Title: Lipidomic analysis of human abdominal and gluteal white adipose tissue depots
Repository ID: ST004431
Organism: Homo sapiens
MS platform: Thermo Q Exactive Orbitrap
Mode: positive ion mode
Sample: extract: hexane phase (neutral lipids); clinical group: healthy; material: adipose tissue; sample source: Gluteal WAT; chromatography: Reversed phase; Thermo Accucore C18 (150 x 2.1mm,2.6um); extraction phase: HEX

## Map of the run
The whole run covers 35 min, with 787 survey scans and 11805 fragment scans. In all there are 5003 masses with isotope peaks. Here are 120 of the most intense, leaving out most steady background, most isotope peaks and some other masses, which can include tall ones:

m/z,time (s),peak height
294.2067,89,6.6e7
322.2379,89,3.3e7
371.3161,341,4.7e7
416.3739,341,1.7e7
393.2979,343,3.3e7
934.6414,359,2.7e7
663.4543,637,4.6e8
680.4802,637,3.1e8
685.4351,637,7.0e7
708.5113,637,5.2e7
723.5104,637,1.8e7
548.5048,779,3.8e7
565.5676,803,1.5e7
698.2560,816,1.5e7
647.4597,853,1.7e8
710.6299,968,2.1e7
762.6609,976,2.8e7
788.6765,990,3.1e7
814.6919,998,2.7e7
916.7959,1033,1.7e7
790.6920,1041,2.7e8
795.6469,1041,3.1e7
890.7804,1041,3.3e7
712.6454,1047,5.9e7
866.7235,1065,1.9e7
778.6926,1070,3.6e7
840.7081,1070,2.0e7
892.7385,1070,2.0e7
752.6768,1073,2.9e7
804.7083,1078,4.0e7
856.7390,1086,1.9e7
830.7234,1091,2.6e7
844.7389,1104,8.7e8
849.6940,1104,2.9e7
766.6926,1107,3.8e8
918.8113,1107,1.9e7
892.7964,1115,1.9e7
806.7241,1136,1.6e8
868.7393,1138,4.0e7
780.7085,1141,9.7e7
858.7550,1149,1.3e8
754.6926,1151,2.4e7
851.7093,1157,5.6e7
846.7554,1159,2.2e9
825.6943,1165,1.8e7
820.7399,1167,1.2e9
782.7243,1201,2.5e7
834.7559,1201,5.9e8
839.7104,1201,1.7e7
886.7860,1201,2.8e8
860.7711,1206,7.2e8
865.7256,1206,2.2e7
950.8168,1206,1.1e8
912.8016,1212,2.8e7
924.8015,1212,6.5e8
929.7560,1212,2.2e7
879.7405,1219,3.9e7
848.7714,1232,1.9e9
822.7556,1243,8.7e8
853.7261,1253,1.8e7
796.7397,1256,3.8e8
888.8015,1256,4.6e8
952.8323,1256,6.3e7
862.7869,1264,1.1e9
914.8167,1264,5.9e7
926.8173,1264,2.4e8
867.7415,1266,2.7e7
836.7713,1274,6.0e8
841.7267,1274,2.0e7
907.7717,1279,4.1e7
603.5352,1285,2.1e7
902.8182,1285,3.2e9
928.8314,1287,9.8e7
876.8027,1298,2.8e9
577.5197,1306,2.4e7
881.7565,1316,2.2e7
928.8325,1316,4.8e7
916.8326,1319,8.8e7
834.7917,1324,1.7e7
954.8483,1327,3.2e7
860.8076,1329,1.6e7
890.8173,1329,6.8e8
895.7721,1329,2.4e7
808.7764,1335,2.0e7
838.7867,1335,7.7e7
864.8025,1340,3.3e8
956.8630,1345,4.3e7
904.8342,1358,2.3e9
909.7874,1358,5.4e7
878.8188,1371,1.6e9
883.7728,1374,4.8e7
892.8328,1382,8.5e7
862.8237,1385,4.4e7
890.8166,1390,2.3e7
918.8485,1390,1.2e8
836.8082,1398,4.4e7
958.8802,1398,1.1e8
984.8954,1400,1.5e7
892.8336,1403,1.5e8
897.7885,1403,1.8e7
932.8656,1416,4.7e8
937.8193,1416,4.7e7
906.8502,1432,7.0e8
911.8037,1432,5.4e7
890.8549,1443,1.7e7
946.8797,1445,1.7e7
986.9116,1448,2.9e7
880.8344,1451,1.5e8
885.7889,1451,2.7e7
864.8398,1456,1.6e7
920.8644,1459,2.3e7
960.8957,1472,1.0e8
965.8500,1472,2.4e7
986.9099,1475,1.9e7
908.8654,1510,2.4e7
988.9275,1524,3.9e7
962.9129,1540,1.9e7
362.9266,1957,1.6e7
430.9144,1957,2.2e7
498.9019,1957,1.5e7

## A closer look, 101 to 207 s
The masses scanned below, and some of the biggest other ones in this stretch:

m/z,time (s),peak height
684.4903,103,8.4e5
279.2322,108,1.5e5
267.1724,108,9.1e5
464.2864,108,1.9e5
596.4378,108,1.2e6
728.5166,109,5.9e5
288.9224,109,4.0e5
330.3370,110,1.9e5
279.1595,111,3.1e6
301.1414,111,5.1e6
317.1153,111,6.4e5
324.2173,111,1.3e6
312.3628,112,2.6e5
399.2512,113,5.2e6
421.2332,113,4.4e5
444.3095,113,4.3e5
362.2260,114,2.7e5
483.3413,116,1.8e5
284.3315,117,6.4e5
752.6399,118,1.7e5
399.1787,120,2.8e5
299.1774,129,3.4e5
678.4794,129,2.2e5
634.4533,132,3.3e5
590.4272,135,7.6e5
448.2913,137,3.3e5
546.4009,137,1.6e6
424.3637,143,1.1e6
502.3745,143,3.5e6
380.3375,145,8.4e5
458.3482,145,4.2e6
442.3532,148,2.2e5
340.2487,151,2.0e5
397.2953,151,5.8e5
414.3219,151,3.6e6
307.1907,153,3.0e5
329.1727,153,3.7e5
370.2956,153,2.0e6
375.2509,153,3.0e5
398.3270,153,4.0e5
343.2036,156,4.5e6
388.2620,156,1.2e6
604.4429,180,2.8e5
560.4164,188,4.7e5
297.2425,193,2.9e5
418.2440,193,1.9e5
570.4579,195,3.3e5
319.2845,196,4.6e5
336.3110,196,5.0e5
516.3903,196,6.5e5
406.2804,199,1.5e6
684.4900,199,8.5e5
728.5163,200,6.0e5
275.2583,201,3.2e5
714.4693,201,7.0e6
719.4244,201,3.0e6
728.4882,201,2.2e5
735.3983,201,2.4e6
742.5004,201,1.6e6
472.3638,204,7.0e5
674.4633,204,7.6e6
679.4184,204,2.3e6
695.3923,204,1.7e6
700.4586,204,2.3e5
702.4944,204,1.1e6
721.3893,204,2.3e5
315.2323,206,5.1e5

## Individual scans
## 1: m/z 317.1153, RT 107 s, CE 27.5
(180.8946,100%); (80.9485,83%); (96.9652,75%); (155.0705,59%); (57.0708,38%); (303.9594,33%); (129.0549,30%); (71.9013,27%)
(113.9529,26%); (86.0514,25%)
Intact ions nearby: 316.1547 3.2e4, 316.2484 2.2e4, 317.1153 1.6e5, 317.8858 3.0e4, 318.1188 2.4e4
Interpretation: The ion is C16H22KO4+. This ion alone may not settle the call.

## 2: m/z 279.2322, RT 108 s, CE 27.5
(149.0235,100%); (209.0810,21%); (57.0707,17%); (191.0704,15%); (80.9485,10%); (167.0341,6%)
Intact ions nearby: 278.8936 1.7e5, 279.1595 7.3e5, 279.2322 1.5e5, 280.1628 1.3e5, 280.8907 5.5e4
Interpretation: The ion is C18H31O2+. A better scan would help confirm this. Some main peaks are unassigned, so the spectrum may be mixed. The spectrum may be mixed.

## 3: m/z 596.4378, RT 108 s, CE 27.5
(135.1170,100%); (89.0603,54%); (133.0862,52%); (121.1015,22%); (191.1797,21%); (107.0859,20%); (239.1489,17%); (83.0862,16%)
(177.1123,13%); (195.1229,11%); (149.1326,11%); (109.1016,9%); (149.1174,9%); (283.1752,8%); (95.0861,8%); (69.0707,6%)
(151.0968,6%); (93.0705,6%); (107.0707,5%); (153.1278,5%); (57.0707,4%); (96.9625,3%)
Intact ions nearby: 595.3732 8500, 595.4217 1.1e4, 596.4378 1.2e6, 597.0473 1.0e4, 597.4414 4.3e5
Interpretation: Ion formula probably C30H62NO10+. Estimated probability 0.52.
Peak assignments:
  283.1752 C12H27O7+
  239.1489 C10H23O6+
  195.1229 C8H19O5+
  191.1797 C14H23+
  177.1123 C8H17O4+
  153.1278 C10H17O+
  151.0968 C6H15O4+
  133.0862 C6H13O3+
  109.1016 C8H13+
  107.0859 C8H11+
  107.0707 C4H11O3+
  95.0861 C7H11+
  93.0705 C7H9+
  89.0603 C4H9O2+
  83.0862 C6H11+
  69.0707 C5H9+
  57.0707 C4H9+

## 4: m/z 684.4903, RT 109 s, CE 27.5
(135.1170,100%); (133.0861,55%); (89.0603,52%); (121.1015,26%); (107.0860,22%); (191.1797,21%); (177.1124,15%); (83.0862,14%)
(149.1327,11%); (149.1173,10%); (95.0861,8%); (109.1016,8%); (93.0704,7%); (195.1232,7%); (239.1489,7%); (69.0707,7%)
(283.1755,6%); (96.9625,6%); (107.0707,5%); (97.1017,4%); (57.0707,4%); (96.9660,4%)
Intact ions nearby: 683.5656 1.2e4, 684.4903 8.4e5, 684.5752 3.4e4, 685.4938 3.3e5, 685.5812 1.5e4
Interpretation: C34H70NO12+; most likely C34H66O12 as [M+NH4]+. No structure assigned. Estimated probability 0.70.
Peak assignments:
  283.1755 C12H27O7+
  239.1489 C10H23O6+
  195.1232 C8H19O5+
  191.1797 C14H23+
  177.1124 C8H17O4+
  133.0861 C6H13O3+
  109.1016 C8H13+
  107.0860 C8H11+
  107.0707 C4H11O3+
  97.1017 C7H13+
  95.0861 C7H11+
  93.0704 C7H9+
  89.0603 C4H9O2+
  83.0862 C6H11+
  69.0707 C5H9+
  57.0707 C4H9+
Chance of each structure for C34H66O12 [M+NH4]+:
  CC(C)CC(C)(C#CC(C)(CC(C)C)OCCOCCOCCOCCOCCO)OCCOCCOCCOCCOCCO: 0.35
  none of these: 0.65

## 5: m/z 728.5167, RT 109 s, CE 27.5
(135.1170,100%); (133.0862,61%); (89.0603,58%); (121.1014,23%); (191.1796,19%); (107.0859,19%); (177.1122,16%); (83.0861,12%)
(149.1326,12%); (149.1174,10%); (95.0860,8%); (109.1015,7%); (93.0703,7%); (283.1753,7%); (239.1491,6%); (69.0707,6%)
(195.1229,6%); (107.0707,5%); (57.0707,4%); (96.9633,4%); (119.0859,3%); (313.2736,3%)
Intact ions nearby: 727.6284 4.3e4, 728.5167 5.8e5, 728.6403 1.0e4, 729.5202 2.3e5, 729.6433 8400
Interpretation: Ion formula probably C36H74NO13+. This spectrum alone may not be enough to confirm it. Estimated probability 0.81.
Peak assignments:
  283.1753 C12H27O7+
  239.1491 C10H23O6+
  195.1229 C8H19O5+
  191.1796 C14H23+
  177.1122 C8H17O4+
  133.0862 C6H13O3+
  109.1015 C8H13+
  107.0859 C8H11+
  107.0707 C4H11O3+
  95.0860 C7H11+
  93.0703 C7H9+
  89.0603 C4H9O2+
  83.0861 C6H11+
  69.0707 C5H9+
  57.0707 C4H9+
Chance of each structure for C36H70O13 [M+NH4]+:
  CCCCCCCCCC(=O)OCCOCCOCCOCCOCCOCCOCCOCCOCCOCCOC(=O)CCCCC: 0.12
  CCCCC(CC)C(=O)OCCOCCOCCOCCOCCOCCOCCOCCOCCOCCOC(=O)C(CC)CCCC: 0.08
  CCCCCCCC(=O)OCCOCCOCCOCCOCCOCCOCCOCCOCCOCCOC(=O)C(CC)CCCC: 0.04
  none of these: 0.76

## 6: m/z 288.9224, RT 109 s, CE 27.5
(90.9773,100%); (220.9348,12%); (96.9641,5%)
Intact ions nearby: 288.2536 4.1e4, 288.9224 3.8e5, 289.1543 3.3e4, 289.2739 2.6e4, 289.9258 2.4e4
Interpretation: Likely inorganic or metal-containing ion. A better scan would help confirm this. Estimated probability 0.78.

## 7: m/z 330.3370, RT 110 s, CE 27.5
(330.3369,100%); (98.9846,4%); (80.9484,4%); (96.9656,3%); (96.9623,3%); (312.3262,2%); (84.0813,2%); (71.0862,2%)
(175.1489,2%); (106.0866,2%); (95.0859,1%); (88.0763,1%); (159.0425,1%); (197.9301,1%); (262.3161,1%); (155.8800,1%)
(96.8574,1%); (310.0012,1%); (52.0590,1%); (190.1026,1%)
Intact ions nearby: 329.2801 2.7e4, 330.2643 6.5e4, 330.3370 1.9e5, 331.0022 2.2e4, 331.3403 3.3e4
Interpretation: The ion is C20H44NO2+. A better scan would help confirm this.

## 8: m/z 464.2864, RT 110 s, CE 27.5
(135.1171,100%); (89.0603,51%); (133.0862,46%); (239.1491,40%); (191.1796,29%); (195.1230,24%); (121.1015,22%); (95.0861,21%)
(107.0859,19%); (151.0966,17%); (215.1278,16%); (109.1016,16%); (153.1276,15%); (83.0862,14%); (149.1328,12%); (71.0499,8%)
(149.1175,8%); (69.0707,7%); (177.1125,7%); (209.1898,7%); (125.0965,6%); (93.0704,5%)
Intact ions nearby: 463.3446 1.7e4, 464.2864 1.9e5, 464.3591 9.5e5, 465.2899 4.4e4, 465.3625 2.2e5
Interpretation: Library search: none. Tentative formulas, best first: C22H42NO9+, score 0.83. Under C22H42NO9+: fragment formulas: 239.1491 C10H23O6+, 215.1278 C11H19O4+, 195.1230 C8H19O5+, 191.1796 C14H23+, 177.1125 C8H17O4+, 153.1276 C10H17O+, 151.0966 C6H15O4+, 133.0862 C6H13O3+, 125.0965 C8H13O+, 109.1016 C8H13+, 107.0859 C8H11+, 95.0861 C7H11+, 93.0704 C7H9+, 89.0603 C4H9O2+, 83.0862 C6H11+, 71.0499 C4H7O+, 69.0707 C5H9+. The spectrum may be mixed.

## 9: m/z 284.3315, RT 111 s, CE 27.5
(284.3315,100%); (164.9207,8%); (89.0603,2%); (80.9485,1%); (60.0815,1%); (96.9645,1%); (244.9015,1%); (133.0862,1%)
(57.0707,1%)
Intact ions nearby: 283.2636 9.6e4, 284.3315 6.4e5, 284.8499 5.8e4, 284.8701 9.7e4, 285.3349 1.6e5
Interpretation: The ion is C19H42N+. A better scan would help confirm this.

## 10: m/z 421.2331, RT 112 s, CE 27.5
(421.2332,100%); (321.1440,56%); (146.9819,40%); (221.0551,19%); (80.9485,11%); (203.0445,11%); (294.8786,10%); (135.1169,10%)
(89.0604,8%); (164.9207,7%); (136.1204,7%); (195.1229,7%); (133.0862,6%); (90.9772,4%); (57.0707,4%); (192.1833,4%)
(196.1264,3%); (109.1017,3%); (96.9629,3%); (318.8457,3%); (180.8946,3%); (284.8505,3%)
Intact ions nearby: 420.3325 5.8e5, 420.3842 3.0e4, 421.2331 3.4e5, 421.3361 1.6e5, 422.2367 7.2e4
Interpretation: [M+Na]+ of C18H39O7P; best candidate, uncertain: Tri(butoxyethyl)phosphate, CCCCOCCOP(=O)(OCCOCCCC)OCCOCCCC. Estimated probability 0.58. Class: Organic phosphoric acids and derivatives.
Peak assignments:
  421.2332 precursor
  321.1440 C12H27NaO6P+
  221.0551 C6H15NaO5P+
  203.0445 C6H13NaO4P+
  146.9819 C2H5NaO4P+
  133.0862 C6H13O3+
  109.1017 C8H13+
  89.0604 C4H9O2+
  57.0707 C4H9+
Chance of each structure for C18H39O7P [M+Na]+:
  Tri(butoxyethyl)phosphate, CCCCOCCOP(=O)(OCCOCCCC)OCCOCCCC: 0.66
  tris[2-(2-methylpropoxy)ethyl] phosphate, CC(C)COCCOP(=O)(OCCOCC(C)C)OCCOCC(C)C: 0.03
  none of these: 0.31

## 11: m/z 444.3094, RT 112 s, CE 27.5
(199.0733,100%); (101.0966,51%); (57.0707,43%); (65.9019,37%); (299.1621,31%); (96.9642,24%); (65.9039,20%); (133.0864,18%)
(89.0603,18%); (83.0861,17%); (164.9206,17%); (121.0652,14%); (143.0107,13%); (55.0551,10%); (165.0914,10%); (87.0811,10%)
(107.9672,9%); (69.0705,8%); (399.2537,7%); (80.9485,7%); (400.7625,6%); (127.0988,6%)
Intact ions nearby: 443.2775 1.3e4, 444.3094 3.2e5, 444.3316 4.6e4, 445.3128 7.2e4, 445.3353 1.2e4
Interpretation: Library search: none. Tentative formulas, best first: C20H47NO7P+, score 0.08. By mass alone: 133.0864 C6H13O3+, 121.0652 C8H9O+, 101.0966 C6H13O+, 89.0603 C4H9O2+, 87.0811 C5H11O+, 83.0861 C6H11+, 69.0705 C5H9+, 57.0707 C4H9+.

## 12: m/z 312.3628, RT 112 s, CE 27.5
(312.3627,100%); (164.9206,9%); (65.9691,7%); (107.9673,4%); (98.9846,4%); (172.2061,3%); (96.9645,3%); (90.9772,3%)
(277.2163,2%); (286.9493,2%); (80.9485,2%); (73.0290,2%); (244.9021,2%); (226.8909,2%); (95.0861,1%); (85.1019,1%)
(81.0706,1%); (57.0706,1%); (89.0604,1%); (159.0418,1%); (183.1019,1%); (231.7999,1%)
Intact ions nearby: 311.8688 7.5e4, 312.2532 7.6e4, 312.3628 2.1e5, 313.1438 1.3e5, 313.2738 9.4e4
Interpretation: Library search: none. No confident formula. By mass alone: 172.2061 C11H26N+, 95.0861 C7H11+, 89.0604 C4H9O2+, 85.1019 C6H13+, 81.0706 C6H9+, 73.0290 C3H5O2+, 57.0706 C4H9+. The spectrum may be mixed.

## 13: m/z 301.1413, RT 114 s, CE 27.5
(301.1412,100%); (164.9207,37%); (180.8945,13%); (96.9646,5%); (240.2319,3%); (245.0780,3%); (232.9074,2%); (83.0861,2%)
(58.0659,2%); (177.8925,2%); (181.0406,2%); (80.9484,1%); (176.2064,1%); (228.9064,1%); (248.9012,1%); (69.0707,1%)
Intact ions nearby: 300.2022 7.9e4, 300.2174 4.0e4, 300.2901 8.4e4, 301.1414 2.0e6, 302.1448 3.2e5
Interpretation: Appears at about the same time as scan 1, and the two masses fit one molecule, C16H22O4, as [M+K]+ there and [M+Na]+ here. That would make the ion C16H22NaO4+.

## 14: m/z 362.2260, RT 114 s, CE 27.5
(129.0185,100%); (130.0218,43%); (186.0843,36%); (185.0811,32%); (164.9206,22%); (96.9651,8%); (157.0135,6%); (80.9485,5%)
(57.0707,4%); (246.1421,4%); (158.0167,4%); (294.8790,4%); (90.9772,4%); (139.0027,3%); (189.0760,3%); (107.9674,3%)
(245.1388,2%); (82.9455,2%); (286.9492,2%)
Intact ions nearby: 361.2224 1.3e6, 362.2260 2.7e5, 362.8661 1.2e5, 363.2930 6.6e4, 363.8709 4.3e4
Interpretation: [M+H]+ of C18H32O7, probably Tributyl citrate, CCCCOC(=O)CC(O)(CC(=O)OCCCC)C(=O)OCCCC. Estimated probability 0.77. Class: Carboxylic acids and derivatives. The selected precursor is its M+1 isotope peak.

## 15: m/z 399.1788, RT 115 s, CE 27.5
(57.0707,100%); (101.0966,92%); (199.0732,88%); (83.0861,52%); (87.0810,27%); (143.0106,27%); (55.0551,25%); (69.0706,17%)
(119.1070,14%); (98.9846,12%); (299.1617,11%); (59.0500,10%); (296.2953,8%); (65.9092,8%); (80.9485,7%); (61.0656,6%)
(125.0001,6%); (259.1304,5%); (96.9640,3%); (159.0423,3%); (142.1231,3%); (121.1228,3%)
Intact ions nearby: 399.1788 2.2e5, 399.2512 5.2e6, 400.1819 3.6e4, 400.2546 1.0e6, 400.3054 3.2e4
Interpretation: [M+K]+ of C18H32O7; best candidate, uncertain: Tributyl citrate, CCCCOC(=O)CC(O)(CC(=O)OCCCC)C(=O)OCCCC. Estimated probability 0.68. Class: Carboxylic acids and derivatives. This ion alone may not settle the call. The spectrum may be mixed.
Peak assignments:
  199.0732 C8H16KO3+
  143.0106 C4H8KO3+
  125.0001 C4H6KO2+
  119.1070 C6H15O2+
  101.0966 C6H13O+
  98.9846 C2H4KO2+
  87.0810 C5H11O+
  83.0861 C6H11+
  69.0706 C5H9+
  61.0656 C3H9O+
  59.0500 C3H7O+
  57.0707 C4H9+
  55.0551 C4H7+

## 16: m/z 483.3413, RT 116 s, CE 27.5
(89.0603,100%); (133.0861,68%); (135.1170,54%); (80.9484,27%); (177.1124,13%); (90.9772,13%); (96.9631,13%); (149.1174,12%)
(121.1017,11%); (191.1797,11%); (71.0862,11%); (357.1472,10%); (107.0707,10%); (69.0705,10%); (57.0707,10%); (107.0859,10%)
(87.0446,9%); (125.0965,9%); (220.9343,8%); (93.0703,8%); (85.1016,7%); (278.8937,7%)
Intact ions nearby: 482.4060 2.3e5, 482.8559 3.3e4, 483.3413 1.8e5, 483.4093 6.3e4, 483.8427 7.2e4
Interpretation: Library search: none. No confident formula. By mass alone: 133.0861 C6H13O3+, 125.0965 C8H13O+, 107.0859 C8H11+, 107.0707 C4H11O3+, 93.0703 C7H9+, 89.0603 C4H9O2+, 87.0446 C4H7O2+, 85.1016 C6H13+, 71.0862 C5H11+, 69.0705 C5H9+, 57.0707 C4H9+.

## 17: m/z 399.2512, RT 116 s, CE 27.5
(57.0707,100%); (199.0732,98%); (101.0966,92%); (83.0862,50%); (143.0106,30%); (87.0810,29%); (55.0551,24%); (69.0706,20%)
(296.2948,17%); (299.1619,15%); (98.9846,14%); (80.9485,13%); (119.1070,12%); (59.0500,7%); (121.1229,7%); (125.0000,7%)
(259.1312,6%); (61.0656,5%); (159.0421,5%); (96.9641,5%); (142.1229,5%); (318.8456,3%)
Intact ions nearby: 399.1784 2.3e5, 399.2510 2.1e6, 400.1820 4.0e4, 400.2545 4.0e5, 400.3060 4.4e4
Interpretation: Comes out with scan 10, and together they fit one molecule, C18H39O7P, as [M+Na]+ there and [M+H]+ here. Tentative: Tri(butoxyethyl)phosphate (C18H39O7P, [M+H]+), CCCCOCCOP(=O)(OCCOCCCC)OCCOCCCC, or a close isomer. Class: Organic acids and derivatives > Organic phosphoric acids and derivatives.
Peak assignments:
  299.1619 C12H28O6P+
  199.0732 C6H16O5P+
  143.0106 C2H8O5P+
  125.0000 C2H6O4P+
  101.0966 C6H13O+
  98.9846 H4O4P+
  83.0862 C6H11+
  59.0500 C3H7O+
  57.0707 C4H9+
  55.0551 C4H7+

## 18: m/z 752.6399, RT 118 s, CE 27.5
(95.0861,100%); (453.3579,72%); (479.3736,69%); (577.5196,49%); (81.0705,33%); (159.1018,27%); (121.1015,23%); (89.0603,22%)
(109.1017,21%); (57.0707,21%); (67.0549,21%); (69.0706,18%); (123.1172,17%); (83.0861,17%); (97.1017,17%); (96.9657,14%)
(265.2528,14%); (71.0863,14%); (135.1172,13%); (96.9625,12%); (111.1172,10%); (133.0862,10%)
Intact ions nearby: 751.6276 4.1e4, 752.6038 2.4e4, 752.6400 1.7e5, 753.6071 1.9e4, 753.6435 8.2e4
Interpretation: Ion formula probably C45H86NO7+.
Peak assignments:
  577.5196 C37H69O4+
  479.3736 C29H51O5+
  453.3579 C27H49O5+
  265.2528 C18H33O+
  159.1018 C8H15O3+
  111.1172 C8H15+
  109.1017 C8H13+
  97.1017 C7H13+
  95.0861 C7H11+
  83.0861 C6H11+
  81.0705 C6H9+
  71.0863 C5H11+
  69.0706 C5H9+
  67.0549 C5H7+
  57.0707 C4H9+

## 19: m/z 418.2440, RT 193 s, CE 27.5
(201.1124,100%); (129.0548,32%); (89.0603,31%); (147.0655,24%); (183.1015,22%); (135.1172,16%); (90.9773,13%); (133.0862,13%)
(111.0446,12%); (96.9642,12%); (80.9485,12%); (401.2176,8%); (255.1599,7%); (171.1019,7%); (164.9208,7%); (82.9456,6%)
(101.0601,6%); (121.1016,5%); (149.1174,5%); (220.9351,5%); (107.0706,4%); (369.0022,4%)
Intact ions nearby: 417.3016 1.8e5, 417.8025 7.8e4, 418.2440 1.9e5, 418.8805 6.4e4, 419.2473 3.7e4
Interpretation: The ion is C20H36NO8+. Estimated probability 0.99.
Peak assignments:
  401.2176 C20H33O8+ loss of NH3
  255.1599 C14H23O4+
  201.1124 C10H17O4+
  183.1015 C10H15O3+
  171.1019 C9H15O3+
  147.0655 C6H11O4+
  133.0862 C6H13O3+
  129.0548 C6H9O3+
  111.0446 C6H7O2+
  107.0706 C4H11O3+
  101.0601 C5H9O2+
  89.0603 C4H9O2+

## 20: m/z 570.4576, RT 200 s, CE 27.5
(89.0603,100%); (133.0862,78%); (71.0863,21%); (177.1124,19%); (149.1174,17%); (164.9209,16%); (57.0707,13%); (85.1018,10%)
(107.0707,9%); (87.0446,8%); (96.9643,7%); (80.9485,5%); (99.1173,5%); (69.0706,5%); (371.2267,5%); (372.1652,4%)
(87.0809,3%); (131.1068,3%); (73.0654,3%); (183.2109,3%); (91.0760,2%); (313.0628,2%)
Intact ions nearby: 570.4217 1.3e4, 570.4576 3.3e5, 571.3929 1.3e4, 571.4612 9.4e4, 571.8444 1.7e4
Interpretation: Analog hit: Polidocanol | CCCCCCCCCCCCOCCOCCOCCOCCOCCOCCOCCOCCOCCO | [M+NH4]+ | delta -30.0106 | -CH2O. That gives C29H60O9 ([M+NH4]+). Treat the relationship as a lead only.
Peak assignments:
  183.2109 C13H27+
  177.1124 C8H17O4+
  133.0862 C6H13O3+
  131.1068 C7H15O2+
  107.0707 C4H11O3+
  99.1173 C7H15+
  91.0760 C4H11O2+
  89.0603 C4H9O2+
  87.0809 C5H11O+
  87.0446 C4H7O2+
  85.1018 C6H13+
  73.0654 C4H9O+
  71.0863 C5H11+
  69.0706 C5H9+
  57.0707 C4H9+

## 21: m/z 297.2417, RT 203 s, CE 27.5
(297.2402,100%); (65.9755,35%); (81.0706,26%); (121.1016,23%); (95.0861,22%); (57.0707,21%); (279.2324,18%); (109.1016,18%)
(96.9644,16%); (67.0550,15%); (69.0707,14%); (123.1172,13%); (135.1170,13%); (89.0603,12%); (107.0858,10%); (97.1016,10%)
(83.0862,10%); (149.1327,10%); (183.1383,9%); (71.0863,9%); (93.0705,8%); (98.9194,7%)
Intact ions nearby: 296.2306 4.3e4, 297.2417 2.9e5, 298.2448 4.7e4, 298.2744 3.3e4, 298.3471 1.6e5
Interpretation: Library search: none. No confident formula. Neutral losses: H2O to 279.2324. By mass alone: 109.1016 C8H13+, 107.0858 C8H11+, 97.1016 C7H13+, 95.0861 C7H11+, 93.0705 C7H9+, 89.0603 C4H9O2+, 83.0862 C6H11+, 81.0706 C6H9+, 71.0863 C5H11+, 69.0707 C5H9+, 67.0550 C5H7+.

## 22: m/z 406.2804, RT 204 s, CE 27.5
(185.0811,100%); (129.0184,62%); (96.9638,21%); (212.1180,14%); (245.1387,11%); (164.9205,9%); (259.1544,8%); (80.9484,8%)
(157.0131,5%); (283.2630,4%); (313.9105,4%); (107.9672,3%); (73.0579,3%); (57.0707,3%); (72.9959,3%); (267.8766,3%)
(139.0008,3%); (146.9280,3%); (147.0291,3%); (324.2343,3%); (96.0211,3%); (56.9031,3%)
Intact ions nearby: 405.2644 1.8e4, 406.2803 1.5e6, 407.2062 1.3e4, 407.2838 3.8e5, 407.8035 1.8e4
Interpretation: [M+NH4]+ of C20H36O7; a weak lead is CCCCCCOC(=O)C(O)(CC(=O)OCCCC)CC(=O)OCCCC or something close to it. Estimated probability 0.52. Class: Carboxylic acids and derivatives.
Peak assignments:
  259.1544 C13H23O5+
  245.1387 C12H21O5+
  185.0811 C9H13O4+
  157.0131 C6H5O5+
  129.0184 C5H5O4+
Chance of each structure for C20H36O7 [M+NH4]+:
  CCCCCCOC(=O)C(O)(CC(=O)OCCCC)CC(=O)OCCCC: 0.41
  CCCCCCOC(=O)CC(O)(CC(=O)OCCCC)C(=O)OCCCC (in silico): 0.07
  none of these: 0.52

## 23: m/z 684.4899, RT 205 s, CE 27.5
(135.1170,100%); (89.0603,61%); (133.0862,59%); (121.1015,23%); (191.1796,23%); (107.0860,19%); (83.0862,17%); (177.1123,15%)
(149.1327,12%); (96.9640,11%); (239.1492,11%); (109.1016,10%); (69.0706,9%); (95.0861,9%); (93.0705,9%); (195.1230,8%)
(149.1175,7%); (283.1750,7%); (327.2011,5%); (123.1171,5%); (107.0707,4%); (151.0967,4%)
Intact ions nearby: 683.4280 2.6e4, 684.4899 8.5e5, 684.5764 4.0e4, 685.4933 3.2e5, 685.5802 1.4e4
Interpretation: C34H70NO12+; most likely C34H66O12 as [M+NH4]+. No structure assigned. Estimated probability 0.70.
Peak assignments:
  239.1492 C10H23O6+
  195.1230 C8H19O5+
  191.1796 C14H23+
  177.1123 C8H17O4+
  151.0967 C6H15O4+
  133.0862 C6H13O3+
  109.1016 C8H13+
  107.0860 C8H11+
  107.0707 C4H11O3+
  95.0861 C7H11+
  93.0705 C7H9+
  89.0603 C4H9O2+
  83.0862 C6H11+
  69.0706 C5H9+
Chance of each structure for C34H66O12 [M+NH4]+:
  CC(C)CC(C)(C#CC(C)(CC(C)C)OCCOCCOCCOCCOCCO)OCCOCCOCCOCCOCCO: 0.35
  none of these: 0.65

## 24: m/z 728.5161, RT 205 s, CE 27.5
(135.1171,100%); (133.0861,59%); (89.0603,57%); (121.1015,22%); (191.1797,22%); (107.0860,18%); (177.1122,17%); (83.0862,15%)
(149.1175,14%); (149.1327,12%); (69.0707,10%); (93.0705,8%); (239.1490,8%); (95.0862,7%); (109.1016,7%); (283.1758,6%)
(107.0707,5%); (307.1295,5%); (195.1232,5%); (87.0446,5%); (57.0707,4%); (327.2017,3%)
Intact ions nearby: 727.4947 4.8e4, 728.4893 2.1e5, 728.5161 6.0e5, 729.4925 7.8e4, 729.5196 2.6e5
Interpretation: Ion formula probably C36H74NO13+. This spectrum alone may not be enough to confirm it. Estimated probability 0.81.
Peak assignments:
  283.1758 C12H27O7+
  239.1490 C10H23O6+
  195.1232 C8H19O5+
  191.1797 C14H23+
  177.1122 C8H17O4+
  133.0861 C6H13O3+
  109.1016 C8H13+
  107.0860 C8H11+
  107.0707 C4H11O3+
  95.0862 C7H11+
  93.0705 C7H9+
  89.0603 C4H9O2+
  87.0446 C4H7O2+
  83.0862 C6H11+
  69.0707 C5H9+
  57.0707 C4H9+
Chance of each structure for C36H70O13 [M+NH4]+:
  CCCCCCCCCC(=O)OCCOCCOCCOCCOCCOCCOCCOCCOCCOCCOC(=O)CCCCC: 0.12
  CCCCC(CC)C(=O)OCCOCCOCCOCCOCCOCCOCCOCCOCCOCCOC(=O)C(CC)CCCC: 0.08
  CCCCCCCC(=O)OCCOCCOCCOCCOCCOCCOCCOCCOCCOCCOC(=O)C(CC)CCCC: 0.04
  none of these: 0.76

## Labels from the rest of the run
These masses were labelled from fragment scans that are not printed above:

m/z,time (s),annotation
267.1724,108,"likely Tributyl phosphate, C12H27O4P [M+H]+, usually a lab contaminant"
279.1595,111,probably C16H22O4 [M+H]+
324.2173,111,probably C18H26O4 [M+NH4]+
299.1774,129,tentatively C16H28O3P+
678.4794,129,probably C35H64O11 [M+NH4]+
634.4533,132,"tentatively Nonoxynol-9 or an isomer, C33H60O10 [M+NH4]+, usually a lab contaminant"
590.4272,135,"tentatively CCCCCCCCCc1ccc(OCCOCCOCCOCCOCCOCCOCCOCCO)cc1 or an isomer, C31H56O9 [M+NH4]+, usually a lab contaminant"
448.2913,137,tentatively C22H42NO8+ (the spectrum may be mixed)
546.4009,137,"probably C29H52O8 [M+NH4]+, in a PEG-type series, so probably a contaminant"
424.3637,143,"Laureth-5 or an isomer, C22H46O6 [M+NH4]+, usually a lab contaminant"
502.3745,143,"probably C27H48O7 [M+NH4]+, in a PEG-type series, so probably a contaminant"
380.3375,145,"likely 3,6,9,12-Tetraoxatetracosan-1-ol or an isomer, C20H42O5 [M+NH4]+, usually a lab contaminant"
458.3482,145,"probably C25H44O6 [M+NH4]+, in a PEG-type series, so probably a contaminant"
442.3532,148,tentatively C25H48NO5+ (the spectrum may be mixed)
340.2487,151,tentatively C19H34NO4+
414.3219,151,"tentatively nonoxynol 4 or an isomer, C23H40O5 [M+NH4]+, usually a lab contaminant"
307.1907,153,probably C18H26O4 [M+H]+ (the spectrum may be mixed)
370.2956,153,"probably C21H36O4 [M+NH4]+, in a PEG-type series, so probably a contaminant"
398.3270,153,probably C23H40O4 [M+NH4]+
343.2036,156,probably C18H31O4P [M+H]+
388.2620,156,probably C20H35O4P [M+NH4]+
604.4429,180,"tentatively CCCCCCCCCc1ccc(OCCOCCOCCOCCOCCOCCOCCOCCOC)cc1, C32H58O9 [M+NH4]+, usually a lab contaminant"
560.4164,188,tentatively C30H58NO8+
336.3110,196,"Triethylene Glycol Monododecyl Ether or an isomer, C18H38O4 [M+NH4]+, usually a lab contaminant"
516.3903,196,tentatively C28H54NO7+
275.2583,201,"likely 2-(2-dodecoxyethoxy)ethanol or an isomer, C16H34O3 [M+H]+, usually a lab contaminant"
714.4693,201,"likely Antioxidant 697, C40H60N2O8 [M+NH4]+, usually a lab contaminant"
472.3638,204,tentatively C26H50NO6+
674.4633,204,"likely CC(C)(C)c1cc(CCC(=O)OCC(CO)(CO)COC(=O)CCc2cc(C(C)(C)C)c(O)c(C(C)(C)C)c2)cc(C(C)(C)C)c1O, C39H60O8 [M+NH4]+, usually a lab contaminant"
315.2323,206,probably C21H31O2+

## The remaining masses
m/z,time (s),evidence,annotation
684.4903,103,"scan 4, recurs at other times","probably C34H66O12 [M+NH4]+ (perhaps background, or a peak's tail)"
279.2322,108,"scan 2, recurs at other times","probably C18H31O2+ (the spectrum may be mixed) (perhaps background, or a peak's tail)"
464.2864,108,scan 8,unlabelled
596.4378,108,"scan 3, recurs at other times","tentatively C30H62NO10+ (perhaps background, or a peak's tail)"
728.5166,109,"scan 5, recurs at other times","tentatively C36H74NO13+ (perhaps background, or a peak's tail)"
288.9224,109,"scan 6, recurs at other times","probably an inorganic or metal-containing ion (perhaps background, or a peak's tail)"
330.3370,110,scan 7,probably C20H44NO2+
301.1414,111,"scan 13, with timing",probably [M+Na]+ of the molecule that gives 279.1595 (C16H22O4)
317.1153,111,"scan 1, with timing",probably [M+K]+ of the molecule that gives 279.1595 (C16H22O4)
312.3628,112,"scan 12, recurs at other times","unlabelled (perhaps background, or a peak's tail)"
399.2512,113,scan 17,"tentatively Tri(butoxyethyl)phosphate or an isomer, C18H39O7P [M+H]+, usually a lab contaminant"
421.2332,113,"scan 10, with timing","probably [M+Na]+ of the molecule that gives 399.2512 (tentatively Tri(butoxyethyl)phosphate or an isomer), usually a lab contaminant"
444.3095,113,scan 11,unlabelled
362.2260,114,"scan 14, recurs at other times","perhaps an isotope peak of C18H33O7+ (perhaps background, or a peak's tail)"
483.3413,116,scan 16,unlabelled
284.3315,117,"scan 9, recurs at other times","probably C19H42N+ (perhaps background, or a peak's tail)"
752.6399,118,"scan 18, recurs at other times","tentatively C45H86NO7+ (perhaps background, or a peak's tail)"
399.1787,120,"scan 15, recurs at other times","tentatively Tributyl citrate, C18H32O7 [M+K]+ (the spectrum may be mixed), usually a lab contaminant (perhaps background, or a peak's tail)"
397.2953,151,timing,"probably [M+H]+ of the molecule that gives 414.3219 (tentatively nonoxynol 4 or an isomer), usually a lab contaminant"
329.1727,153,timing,probably [M+Na]+ of the molecule that gives 307.1907 (C18H26O4)
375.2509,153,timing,"probably [M+Na]+ of the molecule that gives 370.2956 (C21H36O4), in a PEG-type series, so probably a contaminant"
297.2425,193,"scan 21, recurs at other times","unlabelled (perhaps background, or a peak's tail)"
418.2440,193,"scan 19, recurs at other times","C20H36NO8+ (perhaps background, or a peak's tail)"
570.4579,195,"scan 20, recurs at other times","probably C29H60O9 [M+NH4]+ (perhaps background, or a peak's tail)"
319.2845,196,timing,"probably [M+H]+ of the molecule that gives 336.3110 (Triethylene Glycol Monododecyl Ether or an isomer), usually a lab contaminant"
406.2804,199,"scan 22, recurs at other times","tentatively CCCCCCOC(=O)C(O)(CC(=O)OCCCC)CC(=O)OCCCC or an isomer, C20H36O7 [M+NH4]+, usually a lab contaminant (perhaps background, or a peak's tail)"
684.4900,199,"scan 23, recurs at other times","probably C34H66O12 [M+NH4]+ (perhaps background, or a peak's tail)"
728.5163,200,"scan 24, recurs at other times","tentatively C36H74NO13+ (perhaps background, or a peak's tail)"
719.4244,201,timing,"probably [M+Na]+ of the molecule that gives 714.4693 (likely Antioxidant 697), usually a lab contaminant"
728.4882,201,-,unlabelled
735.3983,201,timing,"probably [M+K]+ of the molecule that gives 714.4693 (likely Antioxidant 697), usually a lab contaminant"
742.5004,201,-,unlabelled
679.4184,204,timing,"probably [M+Na]+ of the molecule that gives 674.4633 (C39H60O8), usually a lab contaminant"
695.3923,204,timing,"probably [M+K]+ of the molecule that gives 674.4633 (C39H60O8), usually a lab contaminant"
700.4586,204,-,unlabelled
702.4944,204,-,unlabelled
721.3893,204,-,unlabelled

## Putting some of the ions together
- At 111 s, 3 masses probably come from one molecule, C16H22O4: 279.1595 [M+H]+, 301.1414 [M+Na]+ and 317.1153 [M+K]+.
- At 113 s, 2 masses probably come from one molecule, tentatively Tri(butoxyethyl)phosphate or an isomer (C18H39O7P), usually a lab contaminant: 399.2512 [M+H]+ and 421.2332 [M+Na]+.
- At 151 s, 2 masses probably come from one molecule, tentatively nonoxynol 4 or an isomer (C23H40O5), usually a lab contaminant: 414.3219 [M+NH4]+ and 397.2953 [M+H]+.
- At 153 s, 2 masses probably come from one molecule, C21H36O4, in a PEG-type series, so probably a contaminant: 370.2956 [M+NH4]+ and 375.2509 [M+Na]+.
- At 153 s, 2 masses probably come from one molecule, C18H26O4: 307.1907 [M+H]+ and 329.1727 [M+Na]+.
- At 196 s, 2 masses probably come from one molecule, Triethylene Glycol Monododecyl Ether or an isomer (C18H38O4), usually a lab contaminant: 336.3110 [M+NH4]+ and 319.2845 [M+H]+.
- At 201 s, 3 masses probably come from one molecule, likely Antioxidant 697 (C40H60N2O8), usually a lab contaminant: 714.4693 [M+NH4]+, 719.4244 [M+Na]+ and 735.3983 [M+K]+.
- At 204 s, 3 masses probably come from one molecule, likely CC(C)(C)c1cc(CCC(=O)OCC(CO)(CO)COC(=O)CCc2cc(C(C)(C)C)c(O)c(C(C)(C)C)c2)cc(C(C)(C)C)c1O (C39H60O8), usually a lab contaminant: 674.4633 [M+NH4]+, 679.4184 [M+Na]+ and 695.3923 [M+K]+.